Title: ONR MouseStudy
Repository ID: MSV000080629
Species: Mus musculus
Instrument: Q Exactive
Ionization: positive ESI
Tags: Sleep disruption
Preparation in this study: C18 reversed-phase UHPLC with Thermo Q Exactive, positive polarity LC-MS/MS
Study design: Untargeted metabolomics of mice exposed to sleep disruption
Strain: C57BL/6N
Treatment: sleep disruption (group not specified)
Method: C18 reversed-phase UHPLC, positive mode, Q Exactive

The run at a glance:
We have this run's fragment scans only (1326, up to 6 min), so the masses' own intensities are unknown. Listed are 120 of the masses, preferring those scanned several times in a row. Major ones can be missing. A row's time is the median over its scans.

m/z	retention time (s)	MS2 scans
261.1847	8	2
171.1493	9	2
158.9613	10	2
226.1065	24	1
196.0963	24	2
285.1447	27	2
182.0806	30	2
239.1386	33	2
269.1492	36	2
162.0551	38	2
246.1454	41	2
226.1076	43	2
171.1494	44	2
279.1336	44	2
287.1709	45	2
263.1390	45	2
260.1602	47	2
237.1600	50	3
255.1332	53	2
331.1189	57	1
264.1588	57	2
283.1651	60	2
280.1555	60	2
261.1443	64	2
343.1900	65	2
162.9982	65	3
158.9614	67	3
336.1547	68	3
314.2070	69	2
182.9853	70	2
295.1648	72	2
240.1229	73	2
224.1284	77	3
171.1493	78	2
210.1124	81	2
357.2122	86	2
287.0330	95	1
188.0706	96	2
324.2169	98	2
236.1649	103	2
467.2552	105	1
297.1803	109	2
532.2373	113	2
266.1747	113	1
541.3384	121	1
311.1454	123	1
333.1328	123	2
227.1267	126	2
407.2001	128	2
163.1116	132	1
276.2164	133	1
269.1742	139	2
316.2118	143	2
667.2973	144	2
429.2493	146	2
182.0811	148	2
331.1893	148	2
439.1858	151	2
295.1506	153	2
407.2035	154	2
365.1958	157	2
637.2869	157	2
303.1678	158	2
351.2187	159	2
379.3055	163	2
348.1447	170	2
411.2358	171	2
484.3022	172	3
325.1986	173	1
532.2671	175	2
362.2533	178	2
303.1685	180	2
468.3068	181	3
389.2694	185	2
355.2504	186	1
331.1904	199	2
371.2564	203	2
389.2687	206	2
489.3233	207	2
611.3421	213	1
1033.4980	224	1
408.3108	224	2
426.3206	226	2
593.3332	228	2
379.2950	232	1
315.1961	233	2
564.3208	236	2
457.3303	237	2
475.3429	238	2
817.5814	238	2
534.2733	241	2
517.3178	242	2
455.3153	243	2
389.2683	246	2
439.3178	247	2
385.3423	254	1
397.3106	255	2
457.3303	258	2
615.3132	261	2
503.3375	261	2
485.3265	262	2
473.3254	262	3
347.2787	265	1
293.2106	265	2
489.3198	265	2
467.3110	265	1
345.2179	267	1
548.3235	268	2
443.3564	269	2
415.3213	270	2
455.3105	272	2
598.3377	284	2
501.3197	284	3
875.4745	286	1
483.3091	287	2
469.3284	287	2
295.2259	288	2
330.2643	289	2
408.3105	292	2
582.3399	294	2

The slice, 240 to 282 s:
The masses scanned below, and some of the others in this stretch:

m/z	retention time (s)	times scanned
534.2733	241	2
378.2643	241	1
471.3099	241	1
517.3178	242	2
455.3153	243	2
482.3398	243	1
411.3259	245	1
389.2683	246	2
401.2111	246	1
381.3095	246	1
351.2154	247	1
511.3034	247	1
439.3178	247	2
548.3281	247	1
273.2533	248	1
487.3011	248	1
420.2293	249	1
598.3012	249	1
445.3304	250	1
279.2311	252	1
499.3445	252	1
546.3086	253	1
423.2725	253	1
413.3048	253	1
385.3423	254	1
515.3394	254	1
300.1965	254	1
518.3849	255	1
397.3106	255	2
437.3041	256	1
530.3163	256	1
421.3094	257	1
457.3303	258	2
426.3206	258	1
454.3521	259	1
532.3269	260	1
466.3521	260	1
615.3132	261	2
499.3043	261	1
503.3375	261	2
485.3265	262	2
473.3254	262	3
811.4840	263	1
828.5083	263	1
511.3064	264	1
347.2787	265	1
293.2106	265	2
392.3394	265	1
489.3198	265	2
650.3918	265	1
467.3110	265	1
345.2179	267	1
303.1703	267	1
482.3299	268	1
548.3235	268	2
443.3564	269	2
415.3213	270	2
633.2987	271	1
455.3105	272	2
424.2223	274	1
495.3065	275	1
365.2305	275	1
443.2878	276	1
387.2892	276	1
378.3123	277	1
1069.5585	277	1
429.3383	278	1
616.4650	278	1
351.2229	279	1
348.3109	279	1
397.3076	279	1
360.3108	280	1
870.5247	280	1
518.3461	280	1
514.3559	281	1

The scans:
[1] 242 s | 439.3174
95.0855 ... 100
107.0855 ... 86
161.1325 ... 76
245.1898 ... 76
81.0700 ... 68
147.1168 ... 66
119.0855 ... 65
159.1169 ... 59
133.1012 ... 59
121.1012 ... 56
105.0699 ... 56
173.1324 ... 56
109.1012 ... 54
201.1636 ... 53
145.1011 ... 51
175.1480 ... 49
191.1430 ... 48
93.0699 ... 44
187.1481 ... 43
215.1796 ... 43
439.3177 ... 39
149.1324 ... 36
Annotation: Ion formula probably C29H43O3+. This scan alone may not settle the call. (p = 0.85).
Peaks: m/z 81.0700 C6H9+; m/z 93.0699 C7H9+; m/z 95.0855 C7H11+; m/z 105.0699 C8H9+; m/z 107.0855 C8H11+; m/z 109.1012 C8H13+; m/z 119.0855 C9H11+; m/z 145.1011 C11H13+; m/z 147.1168 C11H15+; m/z 149.1324 C11H17+; m/z 159.1169 C12H15+; m/z 161.1325 C12H17+; m/z 173.1324 C13H17+; m/z 175.1480 C13H19+; m/z 187.1481 C14H19+; m/z 191.1430 C13H19O+; m/z 201.1636 C15H21+; m/z 215.1796 C16H23+; m/z 245.1898 C17H25O+ loss of C12H18O2; m/z 439.3177 precursor

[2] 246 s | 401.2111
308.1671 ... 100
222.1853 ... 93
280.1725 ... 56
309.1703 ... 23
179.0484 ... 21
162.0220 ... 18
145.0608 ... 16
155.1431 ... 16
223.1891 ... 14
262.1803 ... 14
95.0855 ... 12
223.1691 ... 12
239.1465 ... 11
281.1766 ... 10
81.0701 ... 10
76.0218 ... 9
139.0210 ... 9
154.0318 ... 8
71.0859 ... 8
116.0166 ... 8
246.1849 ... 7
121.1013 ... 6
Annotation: Likely formula C19H32N2O5S ([M+H]+, ion C19H33N2O5S+). (p = 0.80). Likely class: Carboxylic acids and derivatives.
Peaks: m/z 71.0859 C5H11+; m/z 76.0218 C2H6NS+; m/z 81.0701 C6H9+; m/z 95.0855 C7H11+; m/z 116.0166 C4H6NOS+; m/z 139.0210 C7H7OS+; m/z 145.0608 C5H9N2O3+; m/z 154.0318 C7H8NOS+; m/z 155.1431 C10H19O+; m/z 162.0220 C5H8NO3S+; m/z 222.1853 C14H24NO+ loss of C5H9NO4S; m/z 223.1691 C14H23O2+ loss of C5H10N2O3S; m/z 239.1465 C14H23OS+ loss of C5H10N2O4; m/z 246.1849 C16H24NO+ loss of C3H9NO4S; m/z 262.1803 C16H24NO2+ loss of C3H9NO3S; m/z 280.1725 C16H26NOS+ loss of C3H7NO4; m/z 308.1671 C17H26NO2S+ loss of C2H7NO3

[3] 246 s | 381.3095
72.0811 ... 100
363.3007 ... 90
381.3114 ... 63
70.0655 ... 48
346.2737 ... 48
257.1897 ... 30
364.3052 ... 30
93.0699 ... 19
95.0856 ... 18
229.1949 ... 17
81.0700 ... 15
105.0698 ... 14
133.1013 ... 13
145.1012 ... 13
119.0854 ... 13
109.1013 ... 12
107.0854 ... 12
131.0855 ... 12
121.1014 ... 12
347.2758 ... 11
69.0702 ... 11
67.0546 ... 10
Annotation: Likely formula C22H40N2O3 ([M+H]+, ion C22H41N2O3+). (p = 0.89).
Candidates for C22H40N2O3 [M+H]+, with the chance of each: CCCCCC(O)C=CC1CCC(=O)C1CCCCC(=O)NCCCCN (in silico) (10%); other (90%)
Peaks: m/z 67.0546 C5H7+; m/z 69.0702 C5H9+; m/z 70.0655 C4H8N+; m/z 72.0811 C4H10N+; m/z 81.0700 C6H9+; m/z 93.0699 C7H9+; m/z 95.0856 C7H11+; m/z 105.0698 C8H9+; m/z 107.0854 C8H11+; m/z 109.1013 C8H13+; m/z 119.0854 C9H11+; m/z 131.0855 C10H11+; m/z 145.1012 C11H13+; m/z 346.2737 C22H36NO2+ loss of H2O + NH3; m/z 363.3007 C22H39N2O2+ loss of H2O; m/z 381.3114 precursor

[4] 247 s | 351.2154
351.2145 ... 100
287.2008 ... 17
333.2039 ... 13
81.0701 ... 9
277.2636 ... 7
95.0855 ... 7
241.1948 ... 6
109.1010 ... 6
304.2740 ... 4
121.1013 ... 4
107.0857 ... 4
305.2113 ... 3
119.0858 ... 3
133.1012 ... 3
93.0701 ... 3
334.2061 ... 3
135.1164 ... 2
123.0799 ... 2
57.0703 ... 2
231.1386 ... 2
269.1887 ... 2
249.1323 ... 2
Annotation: Likely formula C20H30O5 ([M+H]+, ion C20H31O5+). (p = 0.91).
Peaks: m/z 57.0703 C4H9+; m/z 81.0701 C6H9+; m/z 93.0701 C7H9+; m/z 95.0855 C7H11+; m/z 107.0857 C8H11+; m/z 109.1010 C8H13+; m/z 119.0858 C9H11+; m/z 123.0799 C8H11O+; m/z 135.1164 C10H15+; m/z 231.1386 C15H19O2+ loss of C5H12O3; m/z 241.1948 C18H25+ loss of C2H6O5; m/z 269.1887 C19H25O+; m/z 287.2008 C19H27O2+ loss of CH2O2 + H2O; m/z 305.2113 C19H29O3+ loss of CH2O2; m/z 351.2145 precursor

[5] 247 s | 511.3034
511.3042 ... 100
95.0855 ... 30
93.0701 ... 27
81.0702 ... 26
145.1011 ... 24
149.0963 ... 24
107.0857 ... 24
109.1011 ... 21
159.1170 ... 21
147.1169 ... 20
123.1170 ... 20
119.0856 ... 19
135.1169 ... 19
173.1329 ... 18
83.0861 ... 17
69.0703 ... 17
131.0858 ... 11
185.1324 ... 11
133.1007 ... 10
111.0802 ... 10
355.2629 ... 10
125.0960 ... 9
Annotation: Ion formula probably C29H44NaO6+. Another ion of the same compound would help confirm this. (p = 0.77).
Peaks: m/z 69.0703 C5H9+; m/z 81.0702 C6H9+; m/z 83.0861 C6H11+; m/z 93.0701 C7H9+; m/z 95.0855 C7H11+; m/z 107.0857 C8H11+; m/z 109.1011 C8H13+; m/z 111.0802 C7H11O+; m/z 119.0856 C9H11+; m/z 123.1170 C9H15+; m/z 125.0960 C8H13O+; m/z 131.0858 C10H11+; m/z 135.1169 C10H15+; m/z 145.1011 C11H13+; m/z 147.1169 C11H15+; m/z 149.0963 C10H13O+; m/z 159.1170 C12H15+; m/z 173.1329 C13H17+; m/z 185.1324 C14H17+; m/z 355.2629 C24H35O2+ loss of C5H9NaO4; m/z 511.3042 precursor

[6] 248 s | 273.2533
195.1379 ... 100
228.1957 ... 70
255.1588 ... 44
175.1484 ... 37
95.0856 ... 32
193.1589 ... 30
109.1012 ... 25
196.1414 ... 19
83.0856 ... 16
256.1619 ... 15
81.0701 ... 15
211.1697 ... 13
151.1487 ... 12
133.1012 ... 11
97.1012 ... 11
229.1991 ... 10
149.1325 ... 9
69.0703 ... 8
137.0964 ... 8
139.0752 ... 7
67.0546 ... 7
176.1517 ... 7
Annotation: Precursor loses C2H7N to 228.1957. Low-mass fragments fit 109.1012 C8H13+, 97.1012 C7H13+, 83.0856 C6H11+, 69.0703 C5H9+, 67.0546 C5H7+.

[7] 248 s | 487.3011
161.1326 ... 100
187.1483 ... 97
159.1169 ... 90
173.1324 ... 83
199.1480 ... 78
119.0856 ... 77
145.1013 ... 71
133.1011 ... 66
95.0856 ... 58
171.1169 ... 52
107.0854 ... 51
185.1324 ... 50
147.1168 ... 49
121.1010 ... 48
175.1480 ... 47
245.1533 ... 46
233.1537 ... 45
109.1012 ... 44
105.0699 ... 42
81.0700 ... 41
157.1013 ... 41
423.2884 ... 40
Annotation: Ion formula probably C27H44NaO6+. Another ion of the same compound would help confirm this. (p = 0.71).
Peaks: m/z 81.0700 C6H9+; m/z 95.0856 C7H11+; m/z 105.0699 C8H9+; m/z 107.0854 C8H11+; m/z 109.1012 C8H13+; m/z 119.0856 C9H11+; m/z 145.1013 C11H13+; m/z 147.1168 C11H15+; m/z 157.1013 C12H13+; m/z 159.1169 C12H15+; m/z 161.1326 C12H17+; m/z 171.1169 C13H15+; m/z 173.1324 C13H17+; m/z 175.1480 C13H19+; m/z 185.1324 C14H17+; m/z 187.1483 C14H19+; m/z 199.1480 C15H19+; m/z 233.1537 C15H21O2+; m/z 245.1533 C16H21O2+; m/z 423.2884 C26H40NaO3+ loss of CH2O2 + H2O

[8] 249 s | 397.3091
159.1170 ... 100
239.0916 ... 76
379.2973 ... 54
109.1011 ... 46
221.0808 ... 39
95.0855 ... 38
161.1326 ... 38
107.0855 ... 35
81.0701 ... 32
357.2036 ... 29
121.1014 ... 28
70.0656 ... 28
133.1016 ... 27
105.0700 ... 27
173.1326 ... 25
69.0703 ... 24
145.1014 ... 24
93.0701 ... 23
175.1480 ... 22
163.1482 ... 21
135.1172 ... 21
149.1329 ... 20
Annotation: Low-mass fragments fit 173.1326 C13H17+, 163.1482 C12H19+, 161.1326 C12H17+, 159.1170 C12H15+, 149.1329 C11H17+, 145.1014 C11H13+, 135.1172 C10H15+, 109.1011 C8H13+, 107.0855 C8H11+, 105.0700 C8H9+, 95.0855 C7H11+, 93.0701 C7H9+, 81.0701 C6H9+, 70.0656 C4H8N+, 69.0703 C5H9+.

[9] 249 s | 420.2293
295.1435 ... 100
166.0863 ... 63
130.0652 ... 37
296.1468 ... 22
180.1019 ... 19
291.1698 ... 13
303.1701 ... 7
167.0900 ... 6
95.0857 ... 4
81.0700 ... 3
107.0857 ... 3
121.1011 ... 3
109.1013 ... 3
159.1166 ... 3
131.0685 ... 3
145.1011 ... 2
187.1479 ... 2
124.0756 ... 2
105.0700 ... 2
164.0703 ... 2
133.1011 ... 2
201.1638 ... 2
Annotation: Ion formula probably C25H30N3O3+. (p = 0.61).
Peaks: m/z 95.0857 C7H11+; m/z 130.0652 C9H8N+; m/z 166.0863 C9H12NO2+; m/z 180.1019 C10H14NO2+; m/z 291.1698 C16H23N2O3+ loss of C9H7N; m/z 295.1435 C18H19N2O2+ loss of C7H11NO; m/z 303.1701 C17H23N2O3+ loss of C8H7N

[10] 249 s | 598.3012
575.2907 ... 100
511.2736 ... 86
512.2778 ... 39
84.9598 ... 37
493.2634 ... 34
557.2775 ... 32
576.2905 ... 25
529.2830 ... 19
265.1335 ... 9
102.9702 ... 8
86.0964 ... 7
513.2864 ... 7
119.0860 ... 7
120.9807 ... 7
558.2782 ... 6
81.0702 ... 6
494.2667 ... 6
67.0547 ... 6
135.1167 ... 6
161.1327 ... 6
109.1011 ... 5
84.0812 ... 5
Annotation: Low-mass fragments fit 161.1327 C12H17+, 135.1167 C10H15+, 119.0860 C9H11+, 109.1011 C8H13+, 86.0964 C5H12N+, 84.0812 C5H10N+, 81.0702 C6H9+, 67.0547 C5H7+.

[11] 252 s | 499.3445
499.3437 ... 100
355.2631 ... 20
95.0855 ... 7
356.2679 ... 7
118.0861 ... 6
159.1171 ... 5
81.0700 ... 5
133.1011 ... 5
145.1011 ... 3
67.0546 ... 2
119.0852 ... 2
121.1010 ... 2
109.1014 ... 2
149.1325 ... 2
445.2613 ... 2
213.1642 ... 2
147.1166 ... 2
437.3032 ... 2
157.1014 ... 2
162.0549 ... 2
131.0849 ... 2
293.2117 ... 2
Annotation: Low-mass fragments fit 159.1171 C12H15+, 157.1014 C12H13+, 149.1325 C11H17+, 147.1166 C11H15+, 145.1011 C11H13+, 131.0849 C10H11+, 119.0852 C9H11+, 118.0861 C5H12NO2+, 109.1014 C8H13+, 95.0855 C7H11+, 81.0700 C6H9+, 67.0546 C5H7+.

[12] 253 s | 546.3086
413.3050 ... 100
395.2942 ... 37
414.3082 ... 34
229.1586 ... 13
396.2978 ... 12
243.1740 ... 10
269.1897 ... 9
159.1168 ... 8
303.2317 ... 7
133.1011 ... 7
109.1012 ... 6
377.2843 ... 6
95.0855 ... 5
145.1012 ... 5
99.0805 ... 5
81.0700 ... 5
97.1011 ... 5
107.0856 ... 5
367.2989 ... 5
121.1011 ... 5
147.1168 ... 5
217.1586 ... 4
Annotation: Ion formula probably C27H48NO8S+.

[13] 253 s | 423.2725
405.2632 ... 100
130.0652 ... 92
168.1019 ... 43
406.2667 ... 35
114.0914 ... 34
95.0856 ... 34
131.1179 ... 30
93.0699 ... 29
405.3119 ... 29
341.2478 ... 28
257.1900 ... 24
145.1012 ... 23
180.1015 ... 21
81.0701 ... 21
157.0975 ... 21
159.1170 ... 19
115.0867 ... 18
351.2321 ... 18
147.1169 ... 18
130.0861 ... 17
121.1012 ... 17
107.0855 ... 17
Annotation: Precursor loses H2O to 405.2632. Low-mass fragments fit 159.1170 C12H15+, 147.1169 C11H15+, 145.1012 C11H13+, 131.1179 C6H15N2O+, 130.0652 C9H8N+, 115.0867 C5H11N2O+, 114.0914 C6H12NO+, 107.0855 C8H11+, 95.0856 C7H11+, 93.0699 C7H9+, 81.0701 C6H9+.

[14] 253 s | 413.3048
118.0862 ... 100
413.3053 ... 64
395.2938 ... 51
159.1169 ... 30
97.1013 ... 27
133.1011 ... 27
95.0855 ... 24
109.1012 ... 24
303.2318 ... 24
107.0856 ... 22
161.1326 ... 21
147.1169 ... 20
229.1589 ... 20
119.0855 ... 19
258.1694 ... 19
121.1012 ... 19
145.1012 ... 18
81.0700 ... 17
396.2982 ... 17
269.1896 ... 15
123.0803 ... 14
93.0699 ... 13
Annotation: The ion is C27H41O3+. (p = 0.92).
Candidates for C27H40O3 [M+H]+, with the chance of each: Calcipotriol, C=C1C(=CC=C2CCCC3(C)C2CCC3C(C)C=CC(O)C2CC2)CC(O)CC1O (10%); other (90%)
Peaks: m/z 81.0700 C6H9+; m/z 93.0699 C7H9+; m/z 95.0855 C7H11+; m/z 97.1013 C7H13+; m/z 107.0856 C8H11+; m/z 109.1012 C8H13+; m/z 119.0855 C9H11+; m/z 123.0803 C8H11O+; m/z 145.1012 C11H13+; m/z 147.1169 C11H15+; m/z 159.1169 C12H15+; m/z 161.1326 C12H17+; m/z 229.1589 C16H21O+ loss of C11H20O2; m/z 269.1896 C19H25O+ loss of C8H16O2; m/z 303.2318 C20H31O2+ loss of C7H10O; m/z 395.2938 C27H39O2+ loss of H2O; m/z 413.3053 precursor

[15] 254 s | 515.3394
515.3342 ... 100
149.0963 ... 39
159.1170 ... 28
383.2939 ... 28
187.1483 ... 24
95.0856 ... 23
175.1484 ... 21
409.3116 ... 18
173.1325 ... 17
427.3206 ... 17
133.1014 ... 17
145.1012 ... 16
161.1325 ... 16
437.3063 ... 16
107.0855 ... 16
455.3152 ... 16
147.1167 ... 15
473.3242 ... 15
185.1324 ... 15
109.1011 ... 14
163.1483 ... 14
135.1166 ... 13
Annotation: Low-mass fragments fit 173.1325 C13H17+, 163.1483 C12H19+, 161.1325 C12H17+, 159.1170 C12H15+, 149.0963 C10H13O+, 147.1167 C11H15+, 145.1012 C11H13+, 135.1166 C10H15+, 109.1011 C8H13+, 107.0855 C8H11+, 95.0856 C7H11+.

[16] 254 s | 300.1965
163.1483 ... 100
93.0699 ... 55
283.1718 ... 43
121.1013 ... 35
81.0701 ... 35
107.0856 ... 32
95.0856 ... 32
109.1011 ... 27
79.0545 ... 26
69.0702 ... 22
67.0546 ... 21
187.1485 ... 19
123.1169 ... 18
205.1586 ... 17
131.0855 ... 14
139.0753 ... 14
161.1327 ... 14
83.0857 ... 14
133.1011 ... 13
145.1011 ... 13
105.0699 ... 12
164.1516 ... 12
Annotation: Low-mass fragments fit 163.1483 C12H19+, 161.1327 C12H17+, 145.1011 C11H13+, 131.0855 C10H11+, 123.1169 C9H15+, 109.1011 C8H13+, 107.0856 C8H11+, 105.0699 C8H9+, 95.0856 C7H11+, 93.0699 C7H9+, 83.0857 C6H11+, 81.0701 C6H9+, 79.0545 C6H7+, 69.0702 C5H9+, 67.0546 C5H7+.

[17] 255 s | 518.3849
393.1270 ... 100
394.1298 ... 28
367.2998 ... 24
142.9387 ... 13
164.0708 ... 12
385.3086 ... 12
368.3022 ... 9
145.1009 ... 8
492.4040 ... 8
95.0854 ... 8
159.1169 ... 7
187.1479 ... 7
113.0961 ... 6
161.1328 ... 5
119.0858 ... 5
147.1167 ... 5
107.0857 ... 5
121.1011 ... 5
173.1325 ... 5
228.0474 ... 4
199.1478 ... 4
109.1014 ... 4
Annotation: Low-mass fragments fit 161.1328 C12H17+, 159.1169 C12H15+, 147.1167 C11H15+, 145.1009 C11H13+, 119.0858 C9H11+, 95.0854 C7H11+.

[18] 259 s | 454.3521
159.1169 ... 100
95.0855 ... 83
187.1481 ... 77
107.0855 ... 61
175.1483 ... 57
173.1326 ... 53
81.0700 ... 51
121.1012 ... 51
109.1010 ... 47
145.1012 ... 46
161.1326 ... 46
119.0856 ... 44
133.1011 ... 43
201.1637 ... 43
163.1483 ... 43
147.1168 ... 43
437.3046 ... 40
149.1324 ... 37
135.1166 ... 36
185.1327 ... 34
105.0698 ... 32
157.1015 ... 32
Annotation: Ion formula probably C26H48NO5+. (p = 0.88).
Candidates for C26H44O5 [M+NH4]+, with the chance of each: CCC1C(O)C2C3CCC(C(C)CCC(=O)O)C3(C)CC(O)C2C2(C)CCC(O)CC12 (9%); CCOC(=O)CCC(C)C1CCC2C3C(O)C(O)C4CC(O)CCC4(C)C3CCC12C (7%); other (84%)
Peaks: m/z 81.0700 C6H9+; m/z 95.0855 C7H11+; m/z 105.0698 C8H9+; m/z 107.0855 C8H11+; m/z 109.1010 C8H13+; m/z 119.0856 C9H11+; m/z 135.1166 C10H15+; m/z 145.1012 C11H13+; m/z 147.1168 C11H15+; m/z 149.1324 C11H17+; m/z 157.1015 C12H13+; m/z 159.1169 C12H15+; m/z 161.1326 C12H17+; m/z 163.1483 C12H19+; m/z 173.1326 C13H17+; m/z 175.1483 C13H19+; m/z 185.1327 C14H17+; m/z 187.1481 C14H19+; m/z 201.1637 C15H21+

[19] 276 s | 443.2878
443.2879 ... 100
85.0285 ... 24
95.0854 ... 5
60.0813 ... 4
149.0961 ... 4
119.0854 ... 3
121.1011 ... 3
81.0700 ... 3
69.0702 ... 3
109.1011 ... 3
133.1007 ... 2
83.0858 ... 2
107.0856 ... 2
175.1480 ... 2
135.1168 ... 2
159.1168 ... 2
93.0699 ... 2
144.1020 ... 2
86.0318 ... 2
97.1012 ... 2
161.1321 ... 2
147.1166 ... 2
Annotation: Likely formula C24H40N2O4 ([M+Na]+, ion C24H40N2NaO4+). Another ion of the same compound would help confirm this. (p = 0.77).
Peaks: m/z 60.0813 C3H10N+; m/z 69.0702 C5H9+; m/z 81.0700 C6H9+; m/z 83.0858 C6H11+; m/z 85.0285 C4H5O2+; m/z 93.0699 C7H9+; m/z 95.0854 C7H11+; m/z 97.1012 C7H13+; m/z 107.0856 C8H11+; m/z 109.1011 C8H13+; m/z 119.0854 C9H11+; m/z 135.1168 C10H15+; m/z 144.1020 C7H14NO2+; m/z 147.1166 C11H15+; m/z 149.0961 C10H13O+; m/z 159.1168 C12H15+; m/z 161.1321 C12H17+; m/z 175.1480 C13H19+; m/z 443.2879 precursor

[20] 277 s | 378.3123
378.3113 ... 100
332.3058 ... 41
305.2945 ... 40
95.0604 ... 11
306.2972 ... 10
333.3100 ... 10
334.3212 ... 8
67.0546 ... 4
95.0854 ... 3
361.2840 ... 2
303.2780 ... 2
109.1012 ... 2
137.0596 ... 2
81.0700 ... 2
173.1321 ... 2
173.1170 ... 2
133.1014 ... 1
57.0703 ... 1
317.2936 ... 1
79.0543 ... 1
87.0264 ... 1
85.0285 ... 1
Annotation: Likely formula C22H39N3O2 ([M+H]+, ion C22H40N3O2+). (p = 0.94).
Candidates for C22H39N3O2 [M+H]+, with the chance of each: CCCCCCCCCCCCCCCC1NC(C(=O)O)Cc2[nH]cnc21 (in silico) (19%); other (81%)
Peaks: m/z 67.0546 C5H7+; m/z 95.0604 C5H7N2+; m/z 95.0854 C7H11+; m/z 109.1012 C8H13+; m/z 303.2780 C20H35N2+ loss of C2H5NO2; m/z 305.2945 C20H37N2+ loss of C2H3NO2; m/z 332.3058 C21H38N3+ loss of CH2O2; m/z 334.3212 C21H40N3+ loss of CO2; m/z 361.2840 C22H37N2O2+ loss of NH3; m/z 378.3113 precursor

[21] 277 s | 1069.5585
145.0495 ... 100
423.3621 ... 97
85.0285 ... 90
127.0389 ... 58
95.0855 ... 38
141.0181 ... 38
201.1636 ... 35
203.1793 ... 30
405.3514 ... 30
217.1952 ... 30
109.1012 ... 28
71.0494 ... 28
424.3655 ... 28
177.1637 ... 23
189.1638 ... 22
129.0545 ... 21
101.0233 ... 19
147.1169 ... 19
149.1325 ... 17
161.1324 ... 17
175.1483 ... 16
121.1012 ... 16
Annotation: Likely Soyasaponin bg, CC1=C(O)C(=O)CC(OC2CC(C)(C)CC3C4=CCC5C6(C)CCC(OC7OC(C(=O)O)C(O)C(O)C7OC7OC(CO)C(O)C(O)C7OC7OC(C)C(O)C(O)C7O)C(C)(CO)C6CCC5(C)C4(C)CCC23C)O1 or a close isomer (C54H84O21, [M+H]+). (p = 0.89).
Candidates, with the chance of each: Soyasaponin bg, CC1=C(O)C(=O)CC(OC2CC(C)(C)CC3C4=CCC5C6(C)CCC(OC7OC(C(=O)O)C(O)C(O)C7OC7OC(CO)C(O)C(O)C7OC7OC(C)C(O)C(O)C7O)C(C)(CO)C6CCC5(C)C4(C)CCC23C)O1 as [M+H]+ (21%); Primulic acid, CC1OC(OC2C(OC3CCC4(C)C(CCC5(C)C4CC=C4C6CC(C)(C)CCC6(CO)C(O)CC45C)C3(C)C)OC(C(=O)O)C(OC3OC(COC4OC(CO)C(O)C(O)C4O)C(O)C(O)C3O)C2O)C(O)C(O)C1O as [M+H-2H2O]+ (3%); other (76%)
Peaks: m/z 71.0494 C4H7O+; m/z 85.0285 C4H5O2+; m/z 95.0855 C7H11+; m/z 101.0233 C4H5O3+; m/z 109.1012 C8H13+; m/z 127.0389 C6H7O3+; m/z 129.0545 C6H9O3+; m/z 141.0181 C6H5O4+; m/z 145.0495 C6H9O4+; m/z 147.1169 C11H15+; m/z 149.1325 C11H17+; m/z 161.1324 C12H17+; m/z 175.1483 C13H19+; m/z 177.1637 C13H21+; m/z 189.1638 C14H21+; m/z 201.1636 C15H21+; m/z 203.1793 C15H23+; m/z 217.1952 C16H25+; m/z 405.3514 C30H45+; m/z 423.3621 C30H47O+

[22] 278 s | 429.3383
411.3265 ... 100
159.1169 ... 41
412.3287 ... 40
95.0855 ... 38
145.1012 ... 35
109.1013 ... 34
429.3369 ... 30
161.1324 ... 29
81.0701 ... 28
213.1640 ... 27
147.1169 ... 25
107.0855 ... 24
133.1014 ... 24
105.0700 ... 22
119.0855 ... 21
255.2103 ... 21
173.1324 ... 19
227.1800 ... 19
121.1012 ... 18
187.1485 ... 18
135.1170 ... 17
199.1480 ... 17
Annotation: Ion formula probably C28H45O3+. This scan alone may not settle the call. (p = 0.88).
Peaks: m/z 81.0701 C6H9+; m/z 95.0855 C7H11+; m/z 105.0700 C8H9+; m/z 107.0855 C8H11+; m/z 109.1013 C8H13+; m/z 119.0855 C9H11+; m/z 135.1170 C10H15+; m/z 145.1012 C11H13+; m/z 147.1169 C11H15+; m/z 159.1169 C12H15+; m/z 161.1324 C12H17+; m/z 173.1324 C13H17+; m/z 187.1485 C14H19+; m/z 199.1480 C15H19+; m/z 213.1640 C16H21+; m/z 227.1800 C17H23+; m/z 255.2103 C19H27+ loss of C9H18O3; m/z 411.3265 C28H43O2+ loss of H2O; m/z 429.3369 precursor

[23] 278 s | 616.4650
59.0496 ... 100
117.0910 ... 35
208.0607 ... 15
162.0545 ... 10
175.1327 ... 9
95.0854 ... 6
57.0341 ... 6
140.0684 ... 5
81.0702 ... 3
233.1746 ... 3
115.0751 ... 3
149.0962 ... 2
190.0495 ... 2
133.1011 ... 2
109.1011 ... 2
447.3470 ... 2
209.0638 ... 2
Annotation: Likely PPG (10), CC(O)COC(C)COC(C)COC(C)COC(C)COC(C)COC(C)COC(C)COC(C)COC(C)CO (C30H62O11, [M+NH4]+). (p = 0.86).
Candidates for C30H62O11 [M+NH4]+, with the chance of each: PPG (10), CC(O)COC(C)COC(C)COC(C)COC(C)COC(C)COC(C)COC(C)COC(C)COC(C)CO (86%); CC(O)COC(C)COC(C)COC(C)COC(C)COCC(C)OCC(C)OCC(C)OCC(C)OCC(C)O (4%); other (10%)
Peaks: m/z 57.0341 C3H5O+; m/z 59.0496 C3H7O+; m/z 95.0854 C7H11+; m/z 117.0910 C6H13O2+; m/z 162.0545 C9H8NO2+; m/z 175.1327 C9H19O3+; m/z 208.0607 C10H10NO4+

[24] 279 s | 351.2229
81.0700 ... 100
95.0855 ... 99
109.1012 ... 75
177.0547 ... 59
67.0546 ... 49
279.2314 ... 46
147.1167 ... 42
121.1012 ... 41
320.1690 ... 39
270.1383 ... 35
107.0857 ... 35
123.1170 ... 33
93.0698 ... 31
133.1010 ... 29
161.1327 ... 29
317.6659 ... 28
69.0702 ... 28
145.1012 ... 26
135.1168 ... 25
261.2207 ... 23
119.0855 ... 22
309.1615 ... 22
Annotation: Low-mass fragments fit 147.1167 C11H15+, 145.1012 C11H13+, 135.1168 C10H15+, 123.1170 C9H15+, 119.0855 C9H11+, 109.1012 C8H13+, 107.0857 C8H11+, 95.0855 C7H11+, 93.0698 C7H9+, 81.0700 C6H9+, 69.0702 C5H9+, 67.0546 C5H7+. Candidate ion formulas, none certain: C14H31N4O6+ 0.09.

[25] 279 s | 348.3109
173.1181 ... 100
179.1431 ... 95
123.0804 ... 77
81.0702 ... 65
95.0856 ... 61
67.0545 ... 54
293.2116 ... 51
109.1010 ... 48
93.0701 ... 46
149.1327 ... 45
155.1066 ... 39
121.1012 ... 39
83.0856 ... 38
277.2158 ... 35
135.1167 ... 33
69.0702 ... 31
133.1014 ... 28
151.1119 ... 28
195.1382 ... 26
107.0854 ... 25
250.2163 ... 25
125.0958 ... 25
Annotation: Candidate ion formulas, none certain: C19H42NO4+ 0.71. If right, neutral C19H38O4, [M+NH4]+. If C19H42NO4+: fragments: 250.2163 C16H28NO+, 179.1431 C12H19O+, 173.1181 C9H17O3+, 155.1066 C9H15O2+, 151.1119 C10H15O+, 149.1327 C11H17+, 135.1167 C10H15+, 125.0958 C8H13O+, 123.0804 C8H11O+, 109.1010 C8H13+, 107.0854 C8H11+, 95.0856 C7H11+, 93.0701 C7H9+, 83.0856 C6H11+, 81.0702 C6H9+, 69.0702 C5H9+, 67.0545 C5H7+.

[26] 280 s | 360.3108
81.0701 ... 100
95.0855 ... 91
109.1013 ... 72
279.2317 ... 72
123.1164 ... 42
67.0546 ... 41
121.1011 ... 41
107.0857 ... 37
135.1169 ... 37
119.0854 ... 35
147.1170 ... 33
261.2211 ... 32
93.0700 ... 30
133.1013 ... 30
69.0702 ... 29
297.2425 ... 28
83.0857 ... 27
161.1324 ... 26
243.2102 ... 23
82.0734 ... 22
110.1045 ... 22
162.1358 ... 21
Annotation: Likely formula C20H38O4 ([M+NH4]+, ion C20H42NO4+). (p = 0.86).
Peaks: m/z 67.0546 C5H7+; m/z 69.0702 C5H9+; m/z 81.0701 C6H9+; m/z 83.0857 C6H11+; m/z 93.0700 C7H9+; m/z 95.0855 C7H11+; m/z 107.0857 C8H11+; m/z 109.1013 C8H13+; m/z 119.0854 C9H11+; m/z 123.1164 C9H15+; m/z 135.1169 C10H15+; m/z 147.1170 C11H15+; m/z 161.1324 C12H17+; m/z 243.2102 C18H27+; m/z 261.2211 C18H29O+; m/z 279.2317 C18H31O2+; m/z 297.2425 C18H33O3+

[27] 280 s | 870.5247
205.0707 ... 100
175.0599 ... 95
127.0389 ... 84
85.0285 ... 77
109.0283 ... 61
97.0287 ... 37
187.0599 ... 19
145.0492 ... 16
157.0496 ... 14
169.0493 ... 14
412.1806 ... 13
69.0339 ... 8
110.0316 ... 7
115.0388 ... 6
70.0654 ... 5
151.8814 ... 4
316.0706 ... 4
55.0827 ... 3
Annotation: Likely formula C45H72O15 ([M+NH4]+, ion C45H76NO15+). (p = 0.90).
Peaks: m/z 69.0339 C4H5O+; m/z 85.0285 C4H5O2+; m/z 97.0287 C5H5O2+; m/z 109.0283 C6H5O2+; m/z 115.0388 C5H7O3+; m/z 127.0389 C6H7O3+; m/z 145.0492 C6H9O4+; m/z 157.0496 C7H9O4+; m/z 169.0493 C8H9O4+; m/z 175.0599 C7H11O5+; m/z 187.0599 C8H11O5+; m/z 205.0707 C8H13O6+; m/z 412.1806 C16H30NO11+

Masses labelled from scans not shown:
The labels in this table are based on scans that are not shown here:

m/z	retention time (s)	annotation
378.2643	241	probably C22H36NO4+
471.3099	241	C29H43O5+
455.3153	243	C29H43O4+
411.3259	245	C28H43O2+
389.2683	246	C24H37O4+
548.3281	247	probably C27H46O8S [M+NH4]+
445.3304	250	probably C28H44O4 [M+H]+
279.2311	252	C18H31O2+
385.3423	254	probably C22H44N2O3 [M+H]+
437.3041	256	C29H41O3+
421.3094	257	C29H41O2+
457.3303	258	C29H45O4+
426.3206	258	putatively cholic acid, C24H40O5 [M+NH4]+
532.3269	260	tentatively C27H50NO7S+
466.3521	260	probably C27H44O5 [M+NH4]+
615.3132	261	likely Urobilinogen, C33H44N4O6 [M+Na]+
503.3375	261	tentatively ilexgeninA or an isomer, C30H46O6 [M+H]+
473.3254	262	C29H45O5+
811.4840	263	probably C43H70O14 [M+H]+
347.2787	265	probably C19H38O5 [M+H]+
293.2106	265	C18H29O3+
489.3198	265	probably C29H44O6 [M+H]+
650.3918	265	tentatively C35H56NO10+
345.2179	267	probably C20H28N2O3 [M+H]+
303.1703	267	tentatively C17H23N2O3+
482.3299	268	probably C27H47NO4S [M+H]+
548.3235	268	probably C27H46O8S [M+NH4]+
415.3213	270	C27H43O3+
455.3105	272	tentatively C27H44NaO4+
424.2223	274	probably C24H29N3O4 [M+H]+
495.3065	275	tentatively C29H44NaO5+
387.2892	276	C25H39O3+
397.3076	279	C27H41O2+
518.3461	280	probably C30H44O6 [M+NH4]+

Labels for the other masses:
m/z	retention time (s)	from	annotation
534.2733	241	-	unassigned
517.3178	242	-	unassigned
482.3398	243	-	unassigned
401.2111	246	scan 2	probably C19H32N2O5S [M+H]+
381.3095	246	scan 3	probably C22H40N2O3 [M+H]+
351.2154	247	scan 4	probably C20H30O5 [M+H]+
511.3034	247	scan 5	tentatively C29H44NaO6+
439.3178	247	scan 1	tentatively C29H43O3+
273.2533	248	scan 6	unassigned
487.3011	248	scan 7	tentatively C27H44NaO6+
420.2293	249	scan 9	tentatively C25H30N3O3+
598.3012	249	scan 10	unassigned
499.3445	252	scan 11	unassigned
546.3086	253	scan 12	tentatively C27H48NO8S+
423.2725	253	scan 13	unassigned
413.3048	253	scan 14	C27H41O3+
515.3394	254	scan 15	unassigned
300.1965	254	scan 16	unassigned
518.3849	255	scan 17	unassigned
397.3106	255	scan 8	unassigned
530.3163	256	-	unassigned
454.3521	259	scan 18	tentatively C26H48NO5+
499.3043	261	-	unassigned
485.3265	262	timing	probably [M+H-H2O]+ of the molecule that gives 503.3375 (tentatively ilexgeninA or an isomer)
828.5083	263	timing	probably [M+NH4]+ of the molecule that gives 811.4840 (C43H70O14)
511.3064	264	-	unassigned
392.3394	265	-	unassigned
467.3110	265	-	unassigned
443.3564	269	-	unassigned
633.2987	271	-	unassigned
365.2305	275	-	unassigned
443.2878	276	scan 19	probably C24H40N2O4 [M+Na]+
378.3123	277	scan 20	probably C22H39N3O2 [M+H]+
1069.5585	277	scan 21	likely Soyasaponin bg or an isomer, C54H84O21 [M+H]+
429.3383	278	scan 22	tentatively C28H45O3+
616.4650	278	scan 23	likely PPG (10), C30H62O11 [M+NH4]+, usually a lab contaminant
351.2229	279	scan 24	unassigned
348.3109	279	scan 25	unassigned
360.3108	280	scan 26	probably C20H38O4 [M+NH4]+
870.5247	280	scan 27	probably C45H72O15 [M+NH4]+
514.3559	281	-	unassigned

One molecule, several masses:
- At 261 s, 2 masses probably come from one molecule, tentatively ilexgeninA or an isomer (C30H46O6): 503.3375 [M+H]+ and 485.3265 [M+H-H2O]+.
- At 263 s, 2 masses probably come from one molecule, C43H70O14: 811.4840 [M+H]+ and 828.5083 [M+NH4]+.